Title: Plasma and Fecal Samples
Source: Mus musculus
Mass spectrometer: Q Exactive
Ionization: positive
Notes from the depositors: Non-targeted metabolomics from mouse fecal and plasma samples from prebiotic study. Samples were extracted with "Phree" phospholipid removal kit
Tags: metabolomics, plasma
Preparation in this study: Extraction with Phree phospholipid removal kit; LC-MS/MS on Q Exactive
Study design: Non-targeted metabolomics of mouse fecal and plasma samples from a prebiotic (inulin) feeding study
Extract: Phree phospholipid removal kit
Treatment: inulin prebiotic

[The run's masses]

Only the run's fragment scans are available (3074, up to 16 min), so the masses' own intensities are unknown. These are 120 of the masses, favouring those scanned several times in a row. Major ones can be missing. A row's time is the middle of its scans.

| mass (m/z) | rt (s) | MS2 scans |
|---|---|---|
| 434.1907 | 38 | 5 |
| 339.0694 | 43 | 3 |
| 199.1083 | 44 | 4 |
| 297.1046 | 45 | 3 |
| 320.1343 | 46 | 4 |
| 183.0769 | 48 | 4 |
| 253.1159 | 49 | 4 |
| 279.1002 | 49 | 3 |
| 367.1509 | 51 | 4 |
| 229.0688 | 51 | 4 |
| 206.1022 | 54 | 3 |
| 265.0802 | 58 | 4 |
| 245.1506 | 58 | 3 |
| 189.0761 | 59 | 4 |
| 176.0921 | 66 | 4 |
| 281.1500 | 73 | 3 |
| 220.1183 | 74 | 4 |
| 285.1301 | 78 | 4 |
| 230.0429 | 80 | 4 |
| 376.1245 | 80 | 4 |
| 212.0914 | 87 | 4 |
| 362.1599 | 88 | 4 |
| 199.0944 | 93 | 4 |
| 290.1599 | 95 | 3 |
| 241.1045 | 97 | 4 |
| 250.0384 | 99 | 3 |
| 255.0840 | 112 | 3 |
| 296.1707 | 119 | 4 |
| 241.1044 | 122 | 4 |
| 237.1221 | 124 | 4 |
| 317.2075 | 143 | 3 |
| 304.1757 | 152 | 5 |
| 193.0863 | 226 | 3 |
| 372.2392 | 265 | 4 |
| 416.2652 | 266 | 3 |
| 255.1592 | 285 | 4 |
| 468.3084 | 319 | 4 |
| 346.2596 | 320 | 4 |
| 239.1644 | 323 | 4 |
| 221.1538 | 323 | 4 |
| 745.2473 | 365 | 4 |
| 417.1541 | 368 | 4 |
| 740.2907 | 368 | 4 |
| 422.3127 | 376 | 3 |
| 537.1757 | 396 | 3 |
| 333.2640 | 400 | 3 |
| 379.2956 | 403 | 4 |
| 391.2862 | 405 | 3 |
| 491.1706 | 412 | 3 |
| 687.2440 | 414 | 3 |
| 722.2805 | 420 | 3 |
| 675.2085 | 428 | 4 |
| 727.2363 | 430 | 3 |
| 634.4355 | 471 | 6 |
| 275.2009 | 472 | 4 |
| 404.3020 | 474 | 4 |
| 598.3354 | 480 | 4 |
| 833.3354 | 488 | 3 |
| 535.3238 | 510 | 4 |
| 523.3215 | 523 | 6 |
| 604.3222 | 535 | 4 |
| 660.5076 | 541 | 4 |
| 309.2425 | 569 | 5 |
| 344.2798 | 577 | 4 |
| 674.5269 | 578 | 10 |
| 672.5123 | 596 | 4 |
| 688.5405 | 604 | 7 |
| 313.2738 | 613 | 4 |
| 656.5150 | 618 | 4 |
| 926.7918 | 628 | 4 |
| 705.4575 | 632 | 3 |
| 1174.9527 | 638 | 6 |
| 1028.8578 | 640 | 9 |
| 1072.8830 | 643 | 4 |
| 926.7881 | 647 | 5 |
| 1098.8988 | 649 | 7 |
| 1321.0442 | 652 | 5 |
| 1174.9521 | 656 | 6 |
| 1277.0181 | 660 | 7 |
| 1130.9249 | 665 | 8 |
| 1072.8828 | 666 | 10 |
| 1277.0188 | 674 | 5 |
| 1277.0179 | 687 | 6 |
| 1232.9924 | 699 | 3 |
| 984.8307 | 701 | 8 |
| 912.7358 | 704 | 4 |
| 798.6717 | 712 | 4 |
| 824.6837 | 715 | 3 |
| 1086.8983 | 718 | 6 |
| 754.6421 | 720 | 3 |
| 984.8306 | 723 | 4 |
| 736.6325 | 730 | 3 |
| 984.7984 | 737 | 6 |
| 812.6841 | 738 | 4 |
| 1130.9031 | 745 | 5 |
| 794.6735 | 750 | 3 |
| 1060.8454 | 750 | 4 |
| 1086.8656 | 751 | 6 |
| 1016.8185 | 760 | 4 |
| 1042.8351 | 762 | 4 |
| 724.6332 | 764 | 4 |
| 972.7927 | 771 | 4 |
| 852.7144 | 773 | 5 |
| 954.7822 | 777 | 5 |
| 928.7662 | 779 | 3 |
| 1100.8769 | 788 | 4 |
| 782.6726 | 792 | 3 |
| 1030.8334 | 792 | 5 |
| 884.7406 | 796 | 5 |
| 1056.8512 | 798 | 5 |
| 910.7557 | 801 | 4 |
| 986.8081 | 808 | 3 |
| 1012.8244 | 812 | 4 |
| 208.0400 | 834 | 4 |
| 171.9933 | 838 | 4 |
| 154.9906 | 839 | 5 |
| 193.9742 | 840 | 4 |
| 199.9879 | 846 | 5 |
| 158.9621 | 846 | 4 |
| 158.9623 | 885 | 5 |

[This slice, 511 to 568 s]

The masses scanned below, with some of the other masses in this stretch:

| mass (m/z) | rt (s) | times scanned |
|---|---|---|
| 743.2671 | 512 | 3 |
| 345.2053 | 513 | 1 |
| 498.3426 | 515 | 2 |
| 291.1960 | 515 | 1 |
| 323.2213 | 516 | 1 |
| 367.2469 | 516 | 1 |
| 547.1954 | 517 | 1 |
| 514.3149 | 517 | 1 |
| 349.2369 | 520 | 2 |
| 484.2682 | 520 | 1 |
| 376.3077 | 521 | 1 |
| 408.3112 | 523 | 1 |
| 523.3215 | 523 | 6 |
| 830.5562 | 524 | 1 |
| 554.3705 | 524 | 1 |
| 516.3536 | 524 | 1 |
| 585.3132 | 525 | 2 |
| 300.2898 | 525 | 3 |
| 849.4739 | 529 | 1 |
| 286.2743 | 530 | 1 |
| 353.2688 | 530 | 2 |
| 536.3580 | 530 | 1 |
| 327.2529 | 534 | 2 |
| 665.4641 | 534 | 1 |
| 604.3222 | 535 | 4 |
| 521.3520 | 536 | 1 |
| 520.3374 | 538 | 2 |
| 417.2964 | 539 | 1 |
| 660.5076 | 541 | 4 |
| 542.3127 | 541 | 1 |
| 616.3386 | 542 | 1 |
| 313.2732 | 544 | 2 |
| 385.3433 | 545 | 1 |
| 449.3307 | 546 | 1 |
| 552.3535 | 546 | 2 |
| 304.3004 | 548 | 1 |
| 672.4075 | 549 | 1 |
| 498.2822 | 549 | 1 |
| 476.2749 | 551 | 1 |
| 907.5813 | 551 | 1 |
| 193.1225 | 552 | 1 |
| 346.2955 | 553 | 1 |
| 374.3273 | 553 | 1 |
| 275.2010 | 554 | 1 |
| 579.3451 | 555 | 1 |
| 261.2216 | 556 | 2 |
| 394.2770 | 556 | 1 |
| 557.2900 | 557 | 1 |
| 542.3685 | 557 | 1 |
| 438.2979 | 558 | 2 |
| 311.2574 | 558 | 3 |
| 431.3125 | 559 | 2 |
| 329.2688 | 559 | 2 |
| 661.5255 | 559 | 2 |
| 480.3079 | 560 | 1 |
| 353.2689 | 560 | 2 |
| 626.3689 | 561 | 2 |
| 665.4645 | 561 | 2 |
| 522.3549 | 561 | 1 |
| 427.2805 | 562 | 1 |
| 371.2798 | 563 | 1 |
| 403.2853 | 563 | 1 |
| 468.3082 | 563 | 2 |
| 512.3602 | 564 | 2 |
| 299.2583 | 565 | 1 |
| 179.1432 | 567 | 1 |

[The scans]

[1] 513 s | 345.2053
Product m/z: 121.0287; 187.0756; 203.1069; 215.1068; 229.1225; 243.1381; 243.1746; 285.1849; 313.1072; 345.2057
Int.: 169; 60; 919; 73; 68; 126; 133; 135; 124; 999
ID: Likely formula C21H28O4 ([M+H]+, ion C21H29O4+). Likely class: Prenol lipids.
Structure candidates for C21H28O4 [M+H]+, most likely first: COC(=O)C1(C)CCCC2(C)c3cc(O)c(C(C)C)cc3C(=O)CC12 0.13 | COC(=O)C1(C)CCCC2(C)c3cc(OC)c(C(C)=O)cc3CCC12 0.10 | COC(=O)C1(C)CCCC2(C)c3ccc(C(C)C)cc3OC(=O)CC12 0.05 | something else 0.72
Peak assignments: m/z 121.0287 C7H5O2+ | m/z 187.0756 C12H11O2+ | m/z 203.1069 C13H15O2+ | m/z 215.1068 C14H15O2+ | m/z 229.1225 C15H17O2+ | m/z 243.1381 C16H19O2+ | m/z 243.1746 C17H23O+ | m/z 285.1849 C19H25O2+ loss of C2H4O2 | m/z 345.2057 C21H29O4+ (precursor)

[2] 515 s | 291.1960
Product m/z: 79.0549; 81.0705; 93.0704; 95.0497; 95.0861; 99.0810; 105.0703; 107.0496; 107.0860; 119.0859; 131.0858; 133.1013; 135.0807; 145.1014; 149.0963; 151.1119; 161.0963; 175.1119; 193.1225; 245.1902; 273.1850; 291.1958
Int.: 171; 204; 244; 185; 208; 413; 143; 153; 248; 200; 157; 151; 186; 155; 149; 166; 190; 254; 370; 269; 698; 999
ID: Composition C18H27O3+; not identified further.
Peak assignments: m/z 79.0549 C6H7+ | m/z 81.0705 C6H9+ | m/z 93.0704 C7H9+ | m/z 95.0497 C6H7O+ | m/z 95.0861 C7H11+ | m/z 99.0810 C6H11O+ | m/z 105.0703 C8H9+ | m/z 107.0496 C7H7O+ | m/z 107.0860 C8H11+ | m/z 119.0859 C9H11+ | m/z 131.0858 C10H11+ | m/z 133.1013 C10H13+ | m/z 135.0807 C9H11O+ | m/z 145.1014 C11H13+ | m/z 149.0963 C10H13O+ | m/z 151.1119 C10H15O+ | m/z 161.0963 C11H13O+ | m/z 175.1119 C12H15O+ | m/z 193.1225 C12H17O2+ loss of C6H10O | m/z 245.1902 C17H25O+ loss of CH2O2 | m/z 273.1850 C18H25O2+ loss of H2O | m/z 291.1958 C18H27O3+ (precursor)

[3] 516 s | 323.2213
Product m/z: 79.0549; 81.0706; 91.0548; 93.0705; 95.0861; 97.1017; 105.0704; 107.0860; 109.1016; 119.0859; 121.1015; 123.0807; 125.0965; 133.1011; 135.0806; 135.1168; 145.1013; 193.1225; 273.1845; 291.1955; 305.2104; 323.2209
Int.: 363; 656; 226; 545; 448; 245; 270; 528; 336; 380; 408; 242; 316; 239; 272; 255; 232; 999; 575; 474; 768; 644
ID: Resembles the [M+H-2H2O]+ spectrum of FA 18:2;O3 (m/z 293.2111); the precursor differs by +CH2O. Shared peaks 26, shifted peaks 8. That gives C19H31O4+. The formula is firmer than the structure.
Peak assignments: m/z 79.0549 C6H7+ | m/z 81.0706 C6H9+ | m/z 91.0548 C7H7+ | m/z 93.0705 C7H9+ | m/z 95.0861 C7H11+ | m/z 97.1017 C7H13+ | m/z 105.0704 C8H9+ | m/z 107.0860 C8H11+ | m/z 109.1016 C8H13+ | m/z 119.0859 C9H11+ | m/z 121.1015 C9H13+ | m/z 123.0807 C8H11O+ | m/z 125.0965 C8H13O+ | m/z 133.1011 C10H13+ | m/z 135.0806 C9H11O+ | m/z 135.1168 C10H15+ | m/z 145.1013 C11H13+ | m/z 193.1225 C12H17O2+ | m/z 305.2104 C19H29O3+ loss of H2O | m/z 323.2209 C19H31O4+ (precursor)

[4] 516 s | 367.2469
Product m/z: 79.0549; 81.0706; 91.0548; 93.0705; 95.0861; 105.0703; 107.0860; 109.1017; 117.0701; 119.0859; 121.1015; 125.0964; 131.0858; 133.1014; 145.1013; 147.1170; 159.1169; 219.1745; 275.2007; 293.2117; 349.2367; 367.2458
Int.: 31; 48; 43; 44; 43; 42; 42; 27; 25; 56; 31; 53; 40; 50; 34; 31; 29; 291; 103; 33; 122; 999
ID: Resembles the [M+H-H2O]+ spectrum of FA 18:2;O3 (m/z 311.2217); the precursor differs by +C3H4O. (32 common, 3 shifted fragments) Ion formula C21H35O5+. The link is tentative.
Peak assignments: m/z 79.0549 C6H7+ | m/z 81.0706 C6H9+ | m/z 91.0548 C7H7+ | m/z 93.0705 C7H9+ | m/z 95.0861 C7H11+ | m/z 105.0703 C8H9+ | m/z 107.0860 C8H11+ | m/z 109.1017 C8H13+ | m/z 117.0701 C9H9+ | m/z 119.0859 C9H11+ | m/z 121.1015 C9H13+ | m/z 125.0964 C8H13O+ | m/z 131.0858 C10H11+ | m/z 133.1014 C10H13+ | m/z 145.1013 C11H13+ | m/z 147.1170 C11H15+ | m/z 159.1169 C12H15+ | m/z 275.2007 C18H27O2+ loss of C3H8O3 | m/z 293.2117 C18H29O3+ loss of C3H6O2 | m/z 349.2367 C21H33O4+ loss of H2O | m/z 367.2458 C21H35O5+ (precursor)

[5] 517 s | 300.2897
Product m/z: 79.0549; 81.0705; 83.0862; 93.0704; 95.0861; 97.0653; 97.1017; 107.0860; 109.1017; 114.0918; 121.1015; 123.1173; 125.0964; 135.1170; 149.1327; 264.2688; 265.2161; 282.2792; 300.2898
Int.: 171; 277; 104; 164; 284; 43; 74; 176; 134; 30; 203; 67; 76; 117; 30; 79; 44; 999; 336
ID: Likely formula C18H37NO2 ([M+H]+, ion C18H38NO2+).
Peak assignments: m/z 79.0549 C6H7+ | m/z 81.0705 C6H9+ | m/z 83.0862 C6H11+ | m/z 93.0704 C7H9+ | m/z 95.0861 C7H11+ | m/z 97.0653 C6H9O+ | m/z 97.1017 C7H13+ | m/z 107.0860 C8H11+ | m/z 109.1017 C8H13+ | m/z 121.1015 C9H13+ | m/z 123.1173 C9H15+ | m/z 125.0964 C8H13O+ | m/z 135.1170 C10H15+ | m/z 264.2688 C18H34N+ loss of 2 H2O | m/z 282.2792 C18H36NO+ loss of H2O | m/z 300.2898 C18H38NO2+ (precursor)

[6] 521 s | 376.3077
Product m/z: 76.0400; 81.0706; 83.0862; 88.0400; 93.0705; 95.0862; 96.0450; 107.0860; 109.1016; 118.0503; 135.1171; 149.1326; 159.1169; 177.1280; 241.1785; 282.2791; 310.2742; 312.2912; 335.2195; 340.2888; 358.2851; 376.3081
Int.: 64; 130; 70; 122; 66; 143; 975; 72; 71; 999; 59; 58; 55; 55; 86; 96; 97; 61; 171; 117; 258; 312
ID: Likely formula C20H41NO5 ([M+H]+, ion C20H42NO5+).
Structure candidates for C20H41NO5 [M+H]+, most likely first: CCCCCCCCCCCCCCC(O)C(O)C(CO)NCC(=O)O (in silico) 0.15 | something else 0.85
Peak assignments: m/z 76.0400 C2H6NO2+ | m/z 81.0706 C6H9+ | m/z 83.0862 C6H11+ | m/z 88.0400 C3H6NO2+ | m/z 93.0705 C7H9+ | m/z 95.0862 C7H11+ | m/z 96.0450 C5H6NO+ | m/z 107.0860 C8H11+ | m/z 109.1016 C8H13+ | m/z 118.0503 C4H8NO3+ | m/z 135.1171 C10H15+ | m/z 149.1326 C11H17+ | m/z 159.1169 C12H15+ | m/z 177.1280 C12H17O+ | m/z 282.2791 C18H36NO+ loss of C2H6O4 | m/z 310.2742 C19H36NO2+ | m/z 312.2912 C19H38NO2+ loss of CH2O2 + H2O | m/z 376.3081 C20H42NO5+ (precursor)

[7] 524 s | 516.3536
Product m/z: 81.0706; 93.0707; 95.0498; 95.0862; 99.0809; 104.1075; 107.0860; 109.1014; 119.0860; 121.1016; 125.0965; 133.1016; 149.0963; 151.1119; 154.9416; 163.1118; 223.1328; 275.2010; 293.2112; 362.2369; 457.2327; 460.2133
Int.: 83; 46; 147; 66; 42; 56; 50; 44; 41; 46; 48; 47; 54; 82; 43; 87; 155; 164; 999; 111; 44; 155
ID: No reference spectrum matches. Candidate ion formulas, none certain: C27H50NO8+ 0.63. Under C27H50NO8+: peaks explained: 293.2112 C18H29O3+, 275.2010 C18H27O2+, 223.1328 C13H19O3+, 163.1118 C11H15O+, 151.1119 C10H15O+, 149.0963 C10H13O+, 133.1016 C10H13+, 125.0965 C8H13O+, 121.1016 C9H13+, 119.0860 C9H11+, 109.1014 C8H13+, 107.0860 C8H11+, 99.0809 C6H11O+, 95.0862 C7H11+, 95.0498 C6H7O+, 93.0707 C7H9+, 81.0706 C6H9+.

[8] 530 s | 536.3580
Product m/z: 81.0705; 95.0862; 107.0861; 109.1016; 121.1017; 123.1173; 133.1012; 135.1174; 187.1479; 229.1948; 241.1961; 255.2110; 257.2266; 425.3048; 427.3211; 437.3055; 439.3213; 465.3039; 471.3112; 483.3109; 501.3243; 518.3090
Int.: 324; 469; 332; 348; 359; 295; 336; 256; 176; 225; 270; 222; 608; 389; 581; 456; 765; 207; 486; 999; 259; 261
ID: Tentative composition C30H50NO7+.
Peak assignments: m/z 81.0705 C6H9+ | m/z 95.0862 C7H11+ | m/z 107.0861 C8H11+ | m/z 109.1016 C8H13+ | m/z 121.1017 C9H13+ | m/z 123.1173 C9H15+ | m/z 133.1012 C10H13+ | m/z 135.1174 C10H15+ | m/z 187.1479 C14H19+ | m/z 229.1948 C17H25+ | m/z 241.1961 C18H25+ | m/z 255.2110 C19H27+ | m/z 257.2266 C19H29+ | m/z 425.3048 C28H41O3+ | m/z 427.3211 C28H43O3+ | m/z 437.3055 C29H41O3+ | m/z 439.3213 C29H43O3+ | m/z 471.3112 C29H43O5+ | m/z 483.3109 C30H43O5+ loss of 2 H2O + NH3 | m/z 501.3243 C30H45O6+ loss of H2O + NH3

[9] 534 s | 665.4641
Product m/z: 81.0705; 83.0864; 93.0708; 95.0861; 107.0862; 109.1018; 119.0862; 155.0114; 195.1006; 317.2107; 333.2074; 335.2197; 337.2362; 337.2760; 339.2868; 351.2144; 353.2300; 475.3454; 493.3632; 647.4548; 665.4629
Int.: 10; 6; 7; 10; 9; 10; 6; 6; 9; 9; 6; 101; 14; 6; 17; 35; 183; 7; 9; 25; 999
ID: Likely formula C36H66O9 ([M+Na]+, ion C36H66NaO9+).
Peak assignments: m/z 81.0705 C6H9+ | m/z 95.0861 C7H11+ | m/z 107.0862 C8H11+ | m/z 109.1018 C8H13+ | m/z 195.1006 C9H16NaO3+ | m/z 335.2197 C18H32NaO4+ | m/z 337.2362 C18H34NaO4+ | m/z 339.2868 C19H40NaO3+ | m/z 351.2144 C18H32NaO5+ | m/z 353.2300 C18H34NaO5+ | m/z 665.4629 C36H66NaO9+ (precursor)

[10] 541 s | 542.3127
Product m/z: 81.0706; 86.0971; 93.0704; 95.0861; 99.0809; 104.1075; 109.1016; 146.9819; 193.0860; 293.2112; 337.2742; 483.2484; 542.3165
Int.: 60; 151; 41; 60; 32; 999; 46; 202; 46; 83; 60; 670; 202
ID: Tentative composition C28H48NO7S+. The call may need more than this one scan.
Peak assignments: m/z 81.0706 C6H9+ | m/z 86.0971 C5H12N+ | m/z 93.0704 C7H9+ | m/z 95.0861 C7H11+ | m/z 104.1075 C5H14NO+ | m/z 109.1016 C8H13+ | m/z 193.0860 C11H13O3+ | m/z 293.2112 C18H29O3+ | m/z 337.2742 C21H37O3+ | m/z 542.3165 C28H48NO7S+ (precursor)

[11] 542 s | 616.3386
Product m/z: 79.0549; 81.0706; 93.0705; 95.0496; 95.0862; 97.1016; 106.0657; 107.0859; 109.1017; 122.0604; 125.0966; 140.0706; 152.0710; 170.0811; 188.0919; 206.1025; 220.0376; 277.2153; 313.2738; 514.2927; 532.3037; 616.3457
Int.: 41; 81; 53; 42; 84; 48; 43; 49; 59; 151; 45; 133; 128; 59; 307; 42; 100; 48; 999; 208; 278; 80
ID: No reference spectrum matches. Candidate ion formulas, none certain: C36H46N3O6+ 0.08. Fragments with one fitting formula: 152.0710 C8H10NO2+, 122.0604 C7H8NO+, 109.1017 C8H13+, 95.0862 C7H11+, 93.0705 C7H9+, 81.0706 C6H9+.

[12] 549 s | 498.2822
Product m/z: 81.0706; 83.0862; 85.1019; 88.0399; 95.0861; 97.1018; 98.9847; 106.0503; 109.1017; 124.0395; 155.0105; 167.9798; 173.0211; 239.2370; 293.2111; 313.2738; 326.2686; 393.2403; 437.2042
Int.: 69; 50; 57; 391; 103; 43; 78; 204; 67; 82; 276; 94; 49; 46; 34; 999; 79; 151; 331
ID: Tentatively the lipid LPS 16:0 (C22H44NO9P, [M+H]+).
Peak assignments: m/z 81.0706 C6H9+ | m/z 83.0862 C6H11+ | m/z 85.1019 C6H13+ | m/z 88.0399 C3H6NO2+ | m/z 95.0861 C7H11+ | m/z 97.1018 C7H13+ | m/z 98.9847 H4O4P+ | m/z 106.0503 C3H8NO3+ | m/z 109.1017 C8H13+ | m/z 124.0395 C6H6NO2+ | m/z 155.0105 C3H8O5P+ | m/z 173.0211 C3H10O6P+ | m/z 239.2370 C16H31O+ | m/z 313.2738 C19H37O3+ | m/z 326.2686 C19H36NO3+ | m/z 393.2403 C19H38O6P+

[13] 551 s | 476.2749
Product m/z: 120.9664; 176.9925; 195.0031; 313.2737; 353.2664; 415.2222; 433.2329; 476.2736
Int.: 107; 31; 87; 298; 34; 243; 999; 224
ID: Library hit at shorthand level: LPE 16:0 | C21H44NO7P | [M+Na]+. Class: lysophosphatidylethanolamine.
Peak assignments: m/z 176.9925 C3H7NaO5P+ | m/z 195.0031 C3H9NaO6P+ | m/z 313.2737 C19H37O3+ | m/z 353.2664 C19H38NaO4+ | m/z 415.2222 C19H37NaO6P+ loss of C2H7NO | m/z 433.2329 C19H39NaO7P+ loss of C2H5N | m/z 476.2736 C21H44NNaO7P+ (precursor)

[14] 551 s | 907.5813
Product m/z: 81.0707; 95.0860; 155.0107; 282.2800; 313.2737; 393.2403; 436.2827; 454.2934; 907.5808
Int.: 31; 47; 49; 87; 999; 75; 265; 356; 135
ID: Comes out with scan 13, and together they fit one molecule, C21H44NO7P, as [M+Na]+ there and [2M+H]+ here. That would make the ion C42H89N2O14P2+.
Peak assignments: m/z 95.0860 C7H11+ | m/z 155.0107 C3H8O5P+ | m/z 282.2800 C18H36NO+ | m/z 313.2737 C19H37O3+ | m/z 436.2827 C21H43NO6P+ | m/z 454.2934 C21H45NO7P+ | m/z 907.5808 C42H89N2O14P2+ (precursor)

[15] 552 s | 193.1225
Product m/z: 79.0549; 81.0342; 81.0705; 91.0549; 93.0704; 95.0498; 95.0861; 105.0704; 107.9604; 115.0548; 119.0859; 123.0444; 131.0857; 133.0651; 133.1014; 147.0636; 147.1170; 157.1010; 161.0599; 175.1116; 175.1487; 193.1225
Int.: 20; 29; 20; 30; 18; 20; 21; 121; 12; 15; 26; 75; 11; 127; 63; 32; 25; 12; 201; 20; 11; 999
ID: Composition C12H17O2+; not identified further.
Peak assignments: m/z 79.0549 C6H7+ | m/z 81.0342 C5H5O+ | m/z 81.0705 C6H9+ | m/z 91.0549 C7H7+ | m/z 93.0704 C7H9+ | m/z 95.0498 C6H7O+ loss of C6H10O | m/z 95.0861 C7H11+ loss of C5H6O2 | m/z 105.0704 C8H9+ loss of C4H8O2 | m/z 115.0548 C9H7+ | m/z 119.0859 C9H11+ loss of C3H6O2 | m/z 123.0444 C7H7O2+ loss of C5H10 | m/z 131.0857 C10H11+ loss of C2H6O2 | m/z 133.0651 C9H9O+ loss of C3H8O | m/z 133.1014 C10H13+ loss of C2H4O2 | m/z 147.1170 C11H15+ loss of CH2O2 | m/z 157.1010 C12H13+ loss of 2 H2O | m/z 175.1116 C12H15O+ loss of H2O | m/z 193.1225 C12H17O2+ (precursor)

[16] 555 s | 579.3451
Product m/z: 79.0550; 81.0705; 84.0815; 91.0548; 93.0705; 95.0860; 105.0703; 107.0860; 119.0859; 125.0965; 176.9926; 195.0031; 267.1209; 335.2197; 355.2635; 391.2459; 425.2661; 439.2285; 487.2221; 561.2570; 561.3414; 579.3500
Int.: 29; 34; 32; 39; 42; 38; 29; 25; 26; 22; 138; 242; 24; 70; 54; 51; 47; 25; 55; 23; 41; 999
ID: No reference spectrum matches. No formula scored well. Fragments with one fitting formula: 125.0965 C8H13O+, 119.0859 C9H11+, 107.0860 C8H11+, 105.0703 C8H9+, 95.0860 C7H11+, 93.0705 C7H9+, 91.0548 C7H7+, 84.0815 C5H10N+, 81.0705 C6H9+, 79.0550 C6H7+.

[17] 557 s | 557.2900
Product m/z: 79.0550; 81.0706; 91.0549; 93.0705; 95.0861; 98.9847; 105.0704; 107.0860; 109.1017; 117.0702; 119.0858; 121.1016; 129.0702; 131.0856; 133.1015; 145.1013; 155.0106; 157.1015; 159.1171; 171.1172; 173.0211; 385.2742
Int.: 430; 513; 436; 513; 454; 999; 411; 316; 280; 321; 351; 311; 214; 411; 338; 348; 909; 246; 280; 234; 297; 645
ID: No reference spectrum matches. No formula scored well. Fragments with one fitting formula: 171.1172 C13H15+, 159.1171 C12H15+, 157.1015 C12H13+, 145.1013 C11H13+, 133.1015 C10H13+, 131.0856 C10H11+, 129.0702 C10H9+, 121.1016 C9H13+, 119.0858 C9H11+, 117.0702 C9H9+, 109.1017 C8H13+, 107.0860 C8H11+, 105.0704 C8H9+, 95.0861 C7H11+, 93.0705 C7H9+, 91.0549 C7H7+, 81.0706 C6H9+, 79.0550 C6H7+.

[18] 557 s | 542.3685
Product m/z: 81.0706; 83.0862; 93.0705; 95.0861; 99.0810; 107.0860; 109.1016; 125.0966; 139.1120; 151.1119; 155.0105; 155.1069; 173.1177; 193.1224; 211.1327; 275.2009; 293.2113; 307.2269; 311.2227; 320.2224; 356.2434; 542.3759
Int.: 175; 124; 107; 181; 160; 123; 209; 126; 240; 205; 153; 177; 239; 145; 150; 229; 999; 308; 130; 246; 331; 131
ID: Composition C29H52NO8+; not identified further.
Peak assignments: m/z 81.0706 C6H9+ | m/z 83.0862 C6H11+ | m/z 93.0705 C7H9+ | m/z 95.0861 C7H11+ | m/z 99.0810 C6H11O+ | m/z 107.0860 C8H11+ | m/z 109.1016 C8H13+ | m/z 125.0966 C8H13O+ | m/z 139.1120 C9H15O+ | m/z 151.1119 C10H15O+ | m/z 155.1069 C9H15O2+ | m/z 173.1177 C9H17O3+ | m/z 193.1224 C12H17O2+ | m/z 211.1327 C12H19O3+ | m/z 275.2009 C18H27O2+ | m/z 293.2113 C18H29O3+ | m/z 307.2269 C19H31O3+ | m/z 311.2227 C18H31O4+ | m/z 320.2224 C19H30NO3+ | m/z 356.2434 C19H34NO5+ | m/z 542.3759 C29H52NO8+ (precursor)

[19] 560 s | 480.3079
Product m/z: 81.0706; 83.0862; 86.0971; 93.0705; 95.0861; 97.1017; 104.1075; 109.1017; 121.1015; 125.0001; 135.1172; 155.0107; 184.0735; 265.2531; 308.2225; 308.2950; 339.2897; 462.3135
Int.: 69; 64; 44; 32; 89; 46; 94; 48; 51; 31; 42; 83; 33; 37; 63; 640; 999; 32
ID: Level 3: LPE 18:1 | C23H46NO7P | [M+H]+.
Peak assignments: m/z 81.0706 C6H9+ | m/z 83.0862 C6H11+ | m/z 95.0861 C7H11+ | m/z 97.1017 C7H13+ | m/z 109.1017 C8H13+ | m/z 121.1015 C9H13+ | m/z 135.1172 C10H15+ | m/z 155.0107 C3H8O5P+ | m/z 308.2950 C20H38NO+ | m/z 339.2897 C21H39O3+

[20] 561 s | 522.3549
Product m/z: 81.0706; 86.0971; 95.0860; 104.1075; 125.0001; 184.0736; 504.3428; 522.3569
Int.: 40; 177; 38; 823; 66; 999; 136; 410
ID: lysophosphatidylcholine; LPC 18:1; C26H52NO7P; [M+H]+. Double-bond position and branching are not determined.
Peak assignments: m/z 81.0706 C6H9+ | m/z 86.0971 C5H12N+ | m/z 104.1075 C5H14NO+ | m/z 125.0001 C2H6O4P+ | m/z 184.0736 C5H15NO4P+ | m/z 522.3569 C26H53NO7P+ (precursor)

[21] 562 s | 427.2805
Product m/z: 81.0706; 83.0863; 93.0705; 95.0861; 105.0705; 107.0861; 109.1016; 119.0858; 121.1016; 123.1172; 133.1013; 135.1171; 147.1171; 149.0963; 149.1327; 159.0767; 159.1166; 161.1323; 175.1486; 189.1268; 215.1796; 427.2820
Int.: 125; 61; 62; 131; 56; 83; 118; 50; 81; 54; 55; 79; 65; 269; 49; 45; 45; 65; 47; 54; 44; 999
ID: Tentative composition C25H40NaO4+.
Peak assignments: m/z 81.0706 C6H9+ | m/z 83.0863 C6H11+ | m/z 93.0705 C7H9+ | m/z 95.0861 C7H11+ | m/z 105.0705 C8H9+ | m/z 107.0861 C8H11+ | m/z 109.1016 C8H13+ | m/z 119.0858 C9H11+ | m/z 121.1016 C9H13+ | m/z 123.1172 C9H15+ | m/z 133.1013 C10H13+ | m/z 135.1171 C10H15+ | m/z 147.1171 C11H15+ | m/z 149.0963 C10H13O+ | m/z 149.1327 C11H17+ | m/z 159.1166 C12H15+ | m/z 161.1323 C12H17+ | m/z 175.1486 C13H19+ | m/z 215.1796 C16H23+ | m/z 427.2820 C25H40NaO4+ (precursor)

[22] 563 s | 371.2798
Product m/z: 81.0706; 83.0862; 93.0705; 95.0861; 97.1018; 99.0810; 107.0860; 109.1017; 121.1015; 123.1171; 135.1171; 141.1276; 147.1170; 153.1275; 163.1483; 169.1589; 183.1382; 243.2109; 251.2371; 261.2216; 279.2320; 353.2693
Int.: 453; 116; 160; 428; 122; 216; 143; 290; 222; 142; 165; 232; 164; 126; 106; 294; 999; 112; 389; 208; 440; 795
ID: Likely formula C21H38O5 ([M+H]+, ion C21H39O5+).
Peak assignments: m/z 81.0706 C6H9+ | m/z 83.0862 C6H11+ | m/z 93.0705 C7H9+ | m/z 95.0861 C7H11+ | m/z 97.1018 C7H13+ | m/z 99.0810 C6H11O+ | m/z 107.0860 C8H11+ | m/z 109.1017 C8H13+ | m/z 121.1015 C9H13+ | m/z 123.1171 C9H15+ | m/z 135.1171 C10H15+ | m/z 141.1276 C9H17O+ | m/z 147.1170 C11H15+ | m/z 153.1275 C10H17O+ | m/z 163.1483 C12H19+ | m/z 169.1589 C11H21O+ | m/z 183.1382 C11H19O2+ | m/z 243.2109 C18H27+ | m/z 251.2371 C17H31O+ | m/z 261.2216 C18H29O+ | m/z 279.2320 C18H31O2+ loss of C3H8O3 | m/z 353.2693 C21H37O4+ loss of H2O

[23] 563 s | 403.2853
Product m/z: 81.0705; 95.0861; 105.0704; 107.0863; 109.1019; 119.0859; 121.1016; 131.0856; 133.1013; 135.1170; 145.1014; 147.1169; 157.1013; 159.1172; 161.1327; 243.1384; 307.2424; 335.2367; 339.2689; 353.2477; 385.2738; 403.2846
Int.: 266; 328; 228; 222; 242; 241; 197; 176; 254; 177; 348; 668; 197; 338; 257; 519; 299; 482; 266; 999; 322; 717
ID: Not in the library, but it fragments like a known compound (COC(=O)CCC(C)C1CCC2C3C(=O)C(O)C4CC(O)CCC4(C)C3CCC12C) offset by -18.0106 = -H2O. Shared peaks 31, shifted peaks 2. That gives C25H39O4+. The formula is firmer than the structure.
Peak assignments: m/z 81.0705 C6H9+ | m/z 95.0861 C7H11+ | m/z 105.0704 C8H9+ | m/z 107.0863 C8H11+ | m/z 109.1019 C8H13+ | m/z 119.0859 C9H11+ | m/z 121.1016 C9H13+ | m/z 131.0856 C10H11+ | m/z 133.1013 C10H13+ | m/z 135.1170 C10H15+ | m/z 145.1014 C11H13+ | m/z 147.1169 C11H15+ | m/z 157.1013 C12H13+ | m/z 159.1172 C12H15+ | m/z 161.1327 C12H17+ | m/z 307.2424 C23H31+ | m/z 335.2367 C24H31O+ | m/z 339.2689 C24H35O+ loss of CH2O2 + H2O | m/z 353.2477 C24H33O2+ | m/z 385.2738 C25H37O3+ loss of H2O | m/z 403.2846 C25H39O4+ (precursor)

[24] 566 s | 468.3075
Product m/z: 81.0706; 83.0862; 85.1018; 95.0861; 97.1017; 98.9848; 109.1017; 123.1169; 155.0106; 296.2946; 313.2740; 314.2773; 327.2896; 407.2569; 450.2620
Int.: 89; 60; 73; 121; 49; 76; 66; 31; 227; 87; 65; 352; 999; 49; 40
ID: Fragments are those of a lysophosphatidylethanolamine. Mass fits LPE 17:0, C22H46NO7P, as [M+H]+.
Peak assignments: m/z 81.0706 C6H9+ | m/z 83.0862 C6H11+ | m/z 85.1018 C6H13+ | m/z 95.0861 C7H11+ | m/z 97.1017 C7H13+ | m/z 98.9848 H4O4P+ | m/z 109.1017 C8H13+ | m/z 155.0106 C3H8O5P+ | m/z 296.2946 C19H38NO+ | m/z 313.2740 C19H37O3+ | m/z 327.2896 C20H39O3+ | m/z 407.2569 C20H40O6P+ loss of C2H7NO

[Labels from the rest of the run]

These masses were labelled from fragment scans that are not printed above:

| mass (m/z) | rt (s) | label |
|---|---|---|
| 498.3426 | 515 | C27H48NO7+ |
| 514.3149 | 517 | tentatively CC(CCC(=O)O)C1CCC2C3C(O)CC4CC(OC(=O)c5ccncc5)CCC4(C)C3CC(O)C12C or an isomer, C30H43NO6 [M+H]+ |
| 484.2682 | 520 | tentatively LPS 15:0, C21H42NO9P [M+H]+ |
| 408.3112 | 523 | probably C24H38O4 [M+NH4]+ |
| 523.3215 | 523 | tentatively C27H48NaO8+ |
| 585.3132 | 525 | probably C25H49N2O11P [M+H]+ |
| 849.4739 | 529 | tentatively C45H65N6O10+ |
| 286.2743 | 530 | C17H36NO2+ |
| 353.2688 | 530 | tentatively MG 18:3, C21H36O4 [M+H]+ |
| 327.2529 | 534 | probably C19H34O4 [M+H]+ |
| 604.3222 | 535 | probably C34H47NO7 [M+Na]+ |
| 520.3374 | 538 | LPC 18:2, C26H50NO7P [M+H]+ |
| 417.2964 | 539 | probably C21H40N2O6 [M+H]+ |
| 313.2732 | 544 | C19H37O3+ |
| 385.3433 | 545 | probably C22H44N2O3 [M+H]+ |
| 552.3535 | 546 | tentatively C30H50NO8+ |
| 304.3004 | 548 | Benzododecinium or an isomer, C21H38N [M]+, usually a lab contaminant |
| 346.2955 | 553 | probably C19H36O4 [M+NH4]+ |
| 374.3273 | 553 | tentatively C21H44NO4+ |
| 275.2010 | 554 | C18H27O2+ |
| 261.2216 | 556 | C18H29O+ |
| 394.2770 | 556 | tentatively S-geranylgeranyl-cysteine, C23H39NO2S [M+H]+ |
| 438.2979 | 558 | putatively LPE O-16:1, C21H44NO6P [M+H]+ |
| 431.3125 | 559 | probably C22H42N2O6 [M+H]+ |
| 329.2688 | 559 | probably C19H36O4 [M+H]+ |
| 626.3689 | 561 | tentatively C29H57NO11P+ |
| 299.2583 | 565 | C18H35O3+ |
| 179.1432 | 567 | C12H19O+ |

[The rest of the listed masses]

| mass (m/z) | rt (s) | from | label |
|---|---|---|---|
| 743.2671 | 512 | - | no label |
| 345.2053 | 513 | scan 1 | probably C21H28O4 [M+H]+ |
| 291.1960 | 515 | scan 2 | C18H27O3+ |
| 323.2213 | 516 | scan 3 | C19H31O4+ |
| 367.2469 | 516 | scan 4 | C21H35O5+ |
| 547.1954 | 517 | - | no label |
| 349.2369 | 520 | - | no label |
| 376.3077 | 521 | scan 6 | probably C20H41NO5 [M+H]+ |
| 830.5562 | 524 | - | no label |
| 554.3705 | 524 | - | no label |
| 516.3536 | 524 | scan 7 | no label |
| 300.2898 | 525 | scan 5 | probably C18H37NO2 [M+H]+ |
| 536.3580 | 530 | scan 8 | tentatively C30H50NO7+ |
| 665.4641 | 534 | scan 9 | probably C36H66O9 [M+Na]+ |
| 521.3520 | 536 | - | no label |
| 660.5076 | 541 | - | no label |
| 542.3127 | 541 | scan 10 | tentatively C28H48NO7S+ |
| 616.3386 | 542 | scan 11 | no label |
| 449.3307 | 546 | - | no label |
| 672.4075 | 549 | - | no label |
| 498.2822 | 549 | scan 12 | tentatively LPS 16:0, C22H44NO9P [M+H]+ |
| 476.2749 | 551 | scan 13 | putatively LPE 16:0, C21H44NO7P [M+Na]+ |
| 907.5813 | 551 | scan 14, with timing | probably [2M+H]+ of the molecule that gives 476.2749 (putatively LPE 16:0) |
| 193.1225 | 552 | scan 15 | C12H17O2+ |
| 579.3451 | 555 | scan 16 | no label |
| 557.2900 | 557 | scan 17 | no label |
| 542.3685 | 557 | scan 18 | C29H52NO8+ |
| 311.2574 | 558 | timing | probably [M+H-H2O]+ of the molecule that gives 329.2688 (C19H36O4) |
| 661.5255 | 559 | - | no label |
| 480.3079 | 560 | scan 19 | LPE 18:1, C23H46NO7P [M+H]+ |
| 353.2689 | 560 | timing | probably [M+H-H2O]+ of the molecule that gives 371.2798 (C21H38O5) |
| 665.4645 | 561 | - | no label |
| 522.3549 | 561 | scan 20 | LPC 18:1, C26H52NO7P [M+H]+ |
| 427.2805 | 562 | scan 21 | tentatively C25H40NaO4+ |
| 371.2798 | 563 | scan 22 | probably C21H38O5 [M+H]+ |
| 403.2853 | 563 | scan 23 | C25H39O4+ |
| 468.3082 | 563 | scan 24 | LPE 17:0, C22H46NO7P [M+H]+ |
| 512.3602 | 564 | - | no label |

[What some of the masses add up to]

- At 551 s, 2 masses probably come from one molecule, putatively LPE 16:0 (C21H44NO7P): 476.2749 [M+Na]+ and 907.5813 [2M+H]+.
- At 559 s, 2 masses probably come from one molecule, C19H36O4: 329.2688 [M+H]+ and 311.2574 [M+H-H2O]+.
- At 563 s, 2 masses probably come from one molecule, C21H38O5: 371.2798 [M+H]+ and 353.2689 [M+H-H2O]+.